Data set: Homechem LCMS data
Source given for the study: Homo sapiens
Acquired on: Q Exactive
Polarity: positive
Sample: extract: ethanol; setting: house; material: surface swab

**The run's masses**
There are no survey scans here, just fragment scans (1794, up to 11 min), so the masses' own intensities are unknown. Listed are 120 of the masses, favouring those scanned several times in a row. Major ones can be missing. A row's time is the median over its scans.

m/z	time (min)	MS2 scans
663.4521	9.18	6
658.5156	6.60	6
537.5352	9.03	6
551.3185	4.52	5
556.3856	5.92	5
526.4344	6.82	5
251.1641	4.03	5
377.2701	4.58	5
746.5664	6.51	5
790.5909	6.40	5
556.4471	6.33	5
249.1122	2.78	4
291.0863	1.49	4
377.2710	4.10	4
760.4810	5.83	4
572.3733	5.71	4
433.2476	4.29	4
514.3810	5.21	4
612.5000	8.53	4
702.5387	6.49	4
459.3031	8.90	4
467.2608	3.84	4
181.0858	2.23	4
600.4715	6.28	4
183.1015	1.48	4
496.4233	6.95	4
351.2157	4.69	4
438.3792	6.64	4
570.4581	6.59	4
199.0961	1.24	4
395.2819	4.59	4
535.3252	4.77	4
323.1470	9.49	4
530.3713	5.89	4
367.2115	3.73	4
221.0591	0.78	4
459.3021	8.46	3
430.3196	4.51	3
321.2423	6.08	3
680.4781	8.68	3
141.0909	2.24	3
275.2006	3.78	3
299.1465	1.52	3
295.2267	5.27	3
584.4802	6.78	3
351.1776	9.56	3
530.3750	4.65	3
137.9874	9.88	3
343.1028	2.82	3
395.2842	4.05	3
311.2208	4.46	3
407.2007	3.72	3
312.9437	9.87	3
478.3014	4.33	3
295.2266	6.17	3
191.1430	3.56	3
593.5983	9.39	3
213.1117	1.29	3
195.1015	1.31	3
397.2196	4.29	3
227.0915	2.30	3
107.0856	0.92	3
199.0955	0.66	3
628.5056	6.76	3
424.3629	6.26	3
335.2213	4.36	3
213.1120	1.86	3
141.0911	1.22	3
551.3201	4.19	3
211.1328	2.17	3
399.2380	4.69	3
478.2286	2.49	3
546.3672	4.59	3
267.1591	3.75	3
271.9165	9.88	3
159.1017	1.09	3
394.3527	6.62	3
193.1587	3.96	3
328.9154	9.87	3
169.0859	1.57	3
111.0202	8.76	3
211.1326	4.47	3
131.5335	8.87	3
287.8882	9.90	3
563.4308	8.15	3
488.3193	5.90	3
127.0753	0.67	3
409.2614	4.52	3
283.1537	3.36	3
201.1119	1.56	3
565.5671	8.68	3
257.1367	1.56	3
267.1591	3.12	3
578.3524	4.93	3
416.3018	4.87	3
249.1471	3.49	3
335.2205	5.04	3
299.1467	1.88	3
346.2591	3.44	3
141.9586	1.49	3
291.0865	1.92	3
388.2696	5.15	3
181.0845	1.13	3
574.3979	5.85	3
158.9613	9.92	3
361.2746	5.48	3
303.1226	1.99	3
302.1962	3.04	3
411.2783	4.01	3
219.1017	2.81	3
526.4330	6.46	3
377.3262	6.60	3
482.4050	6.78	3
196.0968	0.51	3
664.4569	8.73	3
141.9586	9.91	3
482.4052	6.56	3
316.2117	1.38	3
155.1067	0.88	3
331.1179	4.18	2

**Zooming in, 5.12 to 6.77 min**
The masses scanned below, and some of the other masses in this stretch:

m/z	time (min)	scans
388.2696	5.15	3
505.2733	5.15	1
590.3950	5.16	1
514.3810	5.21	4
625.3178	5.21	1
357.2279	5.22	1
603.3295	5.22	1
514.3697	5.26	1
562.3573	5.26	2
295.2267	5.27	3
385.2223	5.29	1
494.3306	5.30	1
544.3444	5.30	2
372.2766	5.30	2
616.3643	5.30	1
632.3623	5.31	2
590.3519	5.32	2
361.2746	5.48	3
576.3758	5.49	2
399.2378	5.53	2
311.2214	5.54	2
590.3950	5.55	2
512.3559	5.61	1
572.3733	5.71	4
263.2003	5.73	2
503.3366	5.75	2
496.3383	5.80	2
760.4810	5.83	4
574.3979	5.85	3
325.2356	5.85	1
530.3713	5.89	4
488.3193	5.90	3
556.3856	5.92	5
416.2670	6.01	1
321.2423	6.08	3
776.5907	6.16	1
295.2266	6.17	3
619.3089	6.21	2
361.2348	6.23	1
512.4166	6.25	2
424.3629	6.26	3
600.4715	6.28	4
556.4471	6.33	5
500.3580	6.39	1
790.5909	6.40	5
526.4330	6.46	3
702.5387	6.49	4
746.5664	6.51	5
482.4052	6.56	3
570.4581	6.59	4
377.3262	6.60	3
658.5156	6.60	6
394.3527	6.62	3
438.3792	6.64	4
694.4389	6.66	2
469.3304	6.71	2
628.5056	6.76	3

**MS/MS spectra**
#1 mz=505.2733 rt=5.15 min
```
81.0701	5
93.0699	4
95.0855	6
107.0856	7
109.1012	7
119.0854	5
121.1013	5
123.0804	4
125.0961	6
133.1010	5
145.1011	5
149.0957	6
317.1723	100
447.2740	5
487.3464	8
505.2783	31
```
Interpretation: Low-mass fragments fit 145.1011 C11H13+, 133.1010 C10H13+, 109.1012 C8H13+, 107.0856 C8H11+, 95.0855 C7H11+.

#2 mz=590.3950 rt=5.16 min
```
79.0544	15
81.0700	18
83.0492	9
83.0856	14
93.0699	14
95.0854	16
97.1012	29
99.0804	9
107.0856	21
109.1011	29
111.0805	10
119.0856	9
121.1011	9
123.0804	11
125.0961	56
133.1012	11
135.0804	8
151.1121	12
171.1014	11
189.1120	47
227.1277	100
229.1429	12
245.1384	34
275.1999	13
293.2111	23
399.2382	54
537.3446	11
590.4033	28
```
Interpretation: Low-mass fragments fit 109.1011 C8H13+, 107.0856 C8H11+, 97.1012 C7H13+, 95.0854 C7H11+, 81.0700 C6H9+.

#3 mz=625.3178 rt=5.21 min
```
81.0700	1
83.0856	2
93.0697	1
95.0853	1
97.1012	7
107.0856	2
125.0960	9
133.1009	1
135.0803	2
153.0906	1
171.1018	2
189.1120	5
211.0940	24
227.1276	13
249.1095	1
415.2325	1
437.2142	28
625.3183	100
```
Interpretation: Fragment formulas: 437.2142 C21H34NaO8+, 227.1276 C12H19O4+, 211.0940 C9H16NaO4+, 97.1012 C7H13+. Ion formula probably C30H50NaO12+.

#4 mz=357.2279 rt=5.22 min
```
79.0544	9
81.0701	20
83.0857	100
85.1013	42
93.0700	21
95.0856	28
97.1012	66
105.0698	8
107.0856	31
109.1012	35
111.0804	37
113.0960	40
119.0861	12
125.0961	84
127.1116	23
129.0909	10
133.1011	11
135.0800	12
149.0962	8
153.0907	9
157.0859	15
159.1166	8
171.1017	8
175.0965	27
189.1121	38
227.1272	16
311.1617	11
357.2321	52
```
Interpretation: Ranked ion formulas (unconfirmed): C19H33O6+ 0.68. The first would be C19H32O6 as [M+H]+. Under C19H33O6+: assigned ions: 113.0960 C7H13O+, 97.1012 C7H13+, 85.1013 C6H13+, 83.0857 C6H11+.

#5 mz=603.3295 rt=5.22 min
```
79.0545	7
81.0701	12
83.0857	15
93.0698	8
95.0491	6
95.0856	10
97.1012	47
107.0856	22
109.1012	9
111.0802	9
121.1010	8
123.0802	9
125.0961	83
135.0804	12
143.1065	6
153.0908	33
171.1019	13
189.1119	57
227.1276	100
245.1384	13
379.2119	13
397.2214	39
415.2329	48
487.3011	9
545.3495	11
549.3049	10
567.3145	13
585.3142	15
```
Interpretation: Low-mass fragments fit 171.1019 C9H15O3+, 107.0856 C8H11+, 97.1012 C7H13+, 83.0857 C6H11+, 81.0701 C6H9+. Ranked ion formulas (unconfirmed): C30H52O10P+ 0.33.

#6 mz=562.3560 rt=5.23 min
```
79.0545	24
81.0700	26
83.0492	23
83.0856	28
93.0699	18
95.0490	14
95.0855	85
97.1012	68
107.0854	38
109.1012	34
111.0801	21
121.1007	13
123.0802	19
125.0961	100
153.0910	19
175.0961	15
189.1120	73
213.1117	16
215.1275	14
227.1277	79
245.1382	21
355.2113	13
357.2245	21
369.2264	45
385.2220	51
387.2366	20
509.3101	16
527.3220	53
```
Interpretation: Assigned product ions: 227.1277 C12H19O4+, 189.1120 C9H17O4+, 95.0855 C7H11+. Ion formula probably C28H52NO10+.

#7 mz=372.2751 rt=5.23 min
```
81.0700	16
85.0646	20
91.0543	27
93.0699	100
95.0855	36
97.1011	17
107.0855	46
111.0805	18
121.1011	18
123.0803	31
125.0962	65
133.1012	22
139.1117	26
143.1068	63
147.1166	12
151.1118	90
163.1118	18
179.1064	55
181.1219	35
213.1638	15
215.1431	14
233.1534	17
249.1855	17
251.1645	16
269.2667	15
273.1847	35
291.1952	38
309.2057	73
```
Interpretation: Ranked ion formulas (unconfirmed): C20H38NO5+ 0.84. Under C20H38NO5+: peaks explained: 309.2057 C18H29O4+, 151.1118 C10H15O+, 93.0699 C7H9+.

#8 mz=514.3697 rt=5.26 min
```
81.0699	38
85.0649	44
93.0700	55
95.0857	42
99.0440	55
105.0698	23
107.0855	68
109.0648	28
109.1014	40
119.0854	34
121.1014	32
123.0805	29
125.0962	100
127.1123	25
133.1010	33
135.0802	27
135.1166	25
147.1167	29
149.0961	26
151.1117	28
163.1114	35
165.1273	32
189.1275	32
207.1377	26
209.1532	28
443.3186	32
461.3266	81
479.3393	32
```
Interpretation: Low-mass fragments fit 107.0855 C8H11+, 99.0440 C5H7O2+, 95.0857 C7H11+, 93.0700 C7H9+, 85.0649 C5H9O+.

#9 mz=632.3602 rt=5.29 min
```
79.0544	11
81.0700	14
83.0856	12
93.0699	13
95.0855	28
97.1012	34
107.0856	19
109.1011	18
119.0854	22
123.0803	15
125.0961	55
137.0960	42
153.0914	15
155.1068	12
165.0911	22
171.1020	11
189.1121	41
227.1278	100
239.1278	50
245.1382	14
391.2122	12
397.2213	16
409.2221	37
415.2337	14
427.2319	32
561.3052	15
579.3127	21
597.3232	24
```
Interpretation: Mass differences fit H2O + NH3 to 597.3232. Low-mass fragments fit 137.0960 C9H13O+, 119.0854 C9H11+, 107.0856 C8H11+, 97.1012 C7H13+, 95.0855 C7H11+. Ranked ion formulas (unconfirmed): C35H54NO7S+ 0.20.

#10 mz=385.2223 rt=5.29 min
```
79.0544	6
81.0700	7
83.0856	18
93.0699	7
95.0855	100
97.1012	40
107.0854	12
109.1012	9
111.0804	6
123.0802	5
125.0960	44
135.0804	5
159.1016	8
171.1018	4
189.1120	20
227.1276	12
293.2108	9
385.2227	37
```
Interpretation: Ranked ion formulas (unconfirmed): C20H33O7+ 0.89. Under C20H33O7+: fragments: 227.1276 C12H19O4+, 189.1120 C9H17O4+, 107.0854 C8H11+, 97.1012 C7H13+, 95.0855 C7H11+, 83.0856 C6H11+.

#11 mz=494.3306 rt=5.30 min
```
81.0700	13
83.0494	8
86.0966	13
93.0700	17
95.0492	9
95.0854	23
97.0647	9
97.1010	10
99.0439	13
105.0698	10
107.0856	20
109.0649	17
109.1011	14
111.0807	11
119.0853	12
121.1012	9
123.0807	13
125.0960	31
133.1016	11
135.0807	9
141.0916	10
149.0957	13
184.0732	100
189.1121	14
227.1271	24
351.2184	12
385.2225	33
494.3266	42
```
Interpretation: Low-mass fragments fit 109.1011 C8H13+, 109.0649 C7H9O+, 107.0856 C8H11+, 95.0854 C7H11+, 93.0700 C7H9+.

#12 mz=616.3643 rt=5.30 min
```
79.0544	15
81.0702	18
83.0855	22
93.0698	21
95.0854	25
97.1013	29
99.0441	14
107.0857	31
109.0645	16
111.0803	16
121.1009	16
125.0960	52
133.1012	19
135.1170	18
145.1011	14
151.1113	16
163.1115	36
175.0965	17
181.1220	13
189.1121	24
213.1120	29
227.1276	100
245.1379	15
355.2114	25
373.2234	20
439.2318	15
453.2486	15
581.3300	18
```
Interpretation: Low-mass fragments fit 107.0857 C8H11+, 97.1013 C7H13+, 95.0854 C7H11+, 93.0698 C7H9+, 83.0855 C6H11+. Ranked ion formulas (unconfirmed): C38H50NO6+ 0.34.

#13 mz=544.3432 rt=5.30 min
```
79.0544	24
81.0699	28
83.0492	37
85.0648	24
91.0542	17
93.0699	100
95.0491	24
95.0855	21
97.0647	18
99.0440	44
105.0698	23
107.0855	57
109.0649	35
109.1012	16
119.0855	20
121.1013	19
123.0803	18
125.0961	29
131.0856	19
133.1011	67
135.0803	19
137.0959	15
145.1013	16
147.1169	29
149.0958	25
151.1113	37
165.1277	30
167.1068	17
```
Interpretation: Low-mass fragments fit 133.1011 C10H13+, 107.0855 C8H11+, 99.0440 C5H7O2+, 93.0699 C7H9+, 83.0492 C5H7O+. Ranked ion formulas (unconfirmed): C35H46NO4+ 0.39.

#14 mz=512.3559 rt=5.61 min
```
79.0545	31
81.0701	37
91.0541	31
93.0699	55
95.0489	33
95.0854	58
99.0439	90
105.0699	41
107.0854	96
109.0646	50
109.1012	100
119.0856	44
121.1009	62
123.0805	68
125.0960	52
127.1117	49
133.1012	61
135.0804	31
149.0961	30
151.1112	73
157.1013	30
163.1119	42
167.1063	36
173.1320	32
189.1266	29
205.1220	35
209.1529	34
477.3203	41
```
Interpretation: Mass differences fit H2O + NH3 to 477.3203. Low-mass fragments fit 133.1012 C10H13+, 109.1012 C8H13+, 107.0854 C8H11+, 99.0439 C5H7O2+, 95.0854 C7H11+. Ranked ion formulas (unconfirmed): C28H50NO7+ 0.31; C26H51NNaO7+ 0.09.

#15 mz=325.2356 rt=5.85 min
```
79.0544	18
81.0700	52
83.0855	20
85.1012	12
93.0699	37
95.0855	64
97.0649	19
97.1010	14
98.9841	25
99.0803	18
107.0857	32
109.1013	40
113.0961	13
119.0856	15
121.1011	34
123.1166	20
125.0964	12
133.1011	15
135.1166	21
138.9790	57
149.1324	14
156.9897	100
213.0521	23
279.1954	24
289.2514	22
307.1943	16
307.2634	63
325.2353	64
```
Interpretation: Low-mass fragments fit 109.1013 C8H13+, 107.0857 C8H11+, 95.0855 C7H11+, 93.0699 C7H9+, 81.0700 C6H9+.

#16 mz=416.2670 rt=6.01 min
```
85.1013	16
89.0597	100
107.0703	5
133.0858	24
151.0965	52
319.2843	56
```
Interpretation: Assigned product ions: 319.2843 C18H39O4+, 89.0597 C4H9O2+. Tentatively 2-[2-(2-dodecoxyethoxy)ethoxy]ethyl hydrogen sulfate, CCCCCCCCCCCCOCCOCCOCCOS(=O)(=O)O or a related isomer (C18H38O7S, [M+NH4]+).

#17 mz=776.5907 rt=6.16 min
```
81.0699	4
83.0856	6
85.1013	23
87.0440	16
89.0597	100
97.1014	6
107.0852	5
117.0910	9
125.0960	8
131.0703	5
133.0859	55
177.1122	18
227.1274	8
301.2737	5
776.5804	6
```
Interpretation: Low-mass fragments fit 133.0859 C6H13O3+, 117.0910 C6H13O2+, 89.0597 C4H9O2+, 87.0440 C4H7O2+, 85.1013 C6H13+. Commonly read as 133.0859 (polyethylene glycol unit), 89.0597 (polyethylene glycol unit), though other structures fit.

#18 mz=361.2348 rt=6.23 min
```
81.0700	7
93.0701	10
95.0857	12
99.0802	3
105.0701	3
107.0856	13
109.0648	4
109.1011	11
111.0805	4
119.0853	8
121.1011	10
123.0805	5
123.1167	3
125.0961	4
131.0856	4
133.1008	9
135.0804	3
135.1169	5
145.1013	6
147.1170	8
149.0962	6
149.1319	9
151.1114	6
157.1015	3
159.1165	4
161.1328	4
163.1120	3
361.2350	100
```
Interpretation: Assigned ions: 109.1011 C8H13+, 107.0856 C8H11+, 95.0857 C7H11+. Ion formula probably C20H34NaO4+.

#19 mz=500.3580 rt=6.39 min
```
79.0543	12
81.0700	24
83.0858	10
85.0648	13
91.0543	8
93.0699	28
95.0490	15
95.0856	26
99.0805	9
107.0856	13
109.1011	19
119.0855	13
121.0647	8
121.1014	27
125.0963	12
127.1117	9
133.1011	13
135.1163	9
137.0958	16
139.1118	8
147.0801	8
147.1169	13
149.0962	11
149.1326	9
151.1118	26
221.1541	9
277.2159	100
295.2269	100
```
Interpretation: Likely formula C27H46O7 ([M+NH4]+, ion C27H50NO7+). A better scan would help confirm this.

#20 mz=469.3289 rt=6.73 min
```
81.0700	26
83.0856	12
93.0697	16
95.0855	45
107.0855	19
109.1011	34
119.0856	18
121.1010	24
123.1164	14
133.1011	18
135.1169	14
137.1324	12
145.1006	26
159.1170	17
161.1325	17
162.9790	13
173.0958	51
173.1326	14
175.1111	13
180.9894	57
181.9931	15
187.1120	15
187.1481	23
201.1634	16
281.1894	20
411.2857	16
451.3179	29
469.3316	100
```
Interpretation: Mass differences fit H2O to 451.3179. Ion formula probably C30H45O4+. A better scan would help confirm this.

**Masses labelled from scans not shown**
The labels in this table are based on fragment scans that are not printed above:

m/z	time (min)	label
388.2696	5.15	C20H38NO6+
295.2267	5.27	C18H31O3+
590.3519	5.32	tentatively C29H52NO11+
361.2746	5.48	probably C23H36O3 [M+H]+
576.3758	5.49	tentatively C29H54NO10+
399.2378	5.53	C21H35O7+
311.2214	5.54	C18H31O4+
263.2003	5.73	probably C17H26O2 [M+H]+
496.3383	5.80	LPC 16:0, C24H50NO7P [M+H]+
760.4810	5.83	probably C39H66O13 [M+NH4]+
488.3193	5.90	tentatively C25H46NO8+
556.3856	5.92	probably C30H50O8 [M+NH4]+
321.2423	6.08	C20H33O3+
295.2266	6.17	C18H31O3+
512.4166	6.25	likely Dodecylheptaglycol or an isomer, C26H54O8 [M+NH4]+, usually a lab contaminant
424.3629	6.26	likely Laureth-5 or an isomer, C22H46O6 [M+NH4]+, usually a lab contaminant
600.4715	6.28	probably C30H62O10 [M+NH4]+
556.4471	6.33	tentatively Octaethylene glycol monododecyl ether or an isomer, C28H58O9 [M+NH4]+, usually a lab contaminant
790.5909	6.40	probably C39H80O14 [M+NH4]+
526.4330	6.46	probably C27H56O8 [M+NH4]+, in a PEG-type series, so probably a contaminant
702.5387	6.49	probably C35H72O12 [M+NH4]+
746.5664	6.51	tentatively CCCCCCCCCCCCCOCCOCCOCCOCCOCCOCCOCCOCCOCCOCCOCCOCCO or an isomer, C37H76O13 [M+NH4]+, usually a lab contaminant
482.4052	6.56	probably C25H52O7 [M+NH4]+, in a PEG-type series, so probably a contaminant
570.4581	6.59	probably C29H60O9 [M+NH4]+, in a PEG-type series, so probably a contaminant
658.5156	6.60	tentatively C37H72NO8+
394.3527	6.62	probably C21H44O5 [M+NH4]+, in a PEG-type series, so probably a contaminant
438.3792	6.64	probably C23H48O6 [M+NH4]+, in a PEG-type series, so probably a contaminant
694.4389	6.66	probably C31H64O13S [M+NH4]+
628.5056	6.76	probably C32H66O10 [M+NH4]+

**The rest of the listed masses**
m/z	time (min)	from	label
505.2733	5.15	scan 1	unassigned
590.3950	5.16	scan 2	unassigned
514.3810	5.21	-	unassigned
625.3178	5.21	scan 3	tentatively C30H50NaO12+
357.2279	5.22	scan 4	unassigned
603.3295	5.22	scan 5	unassigned
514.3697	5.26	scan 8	unassigned
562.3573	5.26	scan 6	tentatively C28H52NO10+
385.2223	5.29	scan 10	unassigned
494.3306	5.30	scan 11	unassigned
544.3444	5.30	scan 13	unassigned
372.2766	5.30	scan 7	unassigned
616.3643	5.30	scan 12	unassigned
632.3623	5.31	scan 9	unassigned
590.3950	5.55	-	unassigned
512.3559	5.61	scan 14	unassigned
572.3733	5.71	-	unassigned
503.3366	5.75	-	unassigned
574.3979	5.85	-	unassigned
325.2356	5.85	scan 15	unassigned
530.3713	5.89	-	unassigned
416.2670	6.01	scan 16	tentatively 2-[2-(2-dodecoxyethoxy)ethoxy]ethyl hydrogen sulfate or an isomer, C18H38O7S [M+NH4]+, usually a lab contaminant
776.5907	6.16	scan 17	unassigned
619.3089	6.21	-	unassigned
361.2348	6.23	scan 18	tentatively C20H34NaO4+
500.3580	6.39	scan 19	probably C27H46O7 [M+NH4]+
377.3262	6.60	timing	probably [M+H]+ of the molecule that gives 394.3527 (C21H44O5), in a PEG-type series, so probably a contaminant
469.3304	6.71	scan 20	tentatively C30H45O4+

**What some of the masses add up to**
- At 6.62 min, 2 masses probably come from one molecule, C21H44O5, in a PEG-type series, so probably a contaminant: 394.3527 [M+NH4]+ and 377.3262 [M+H]+.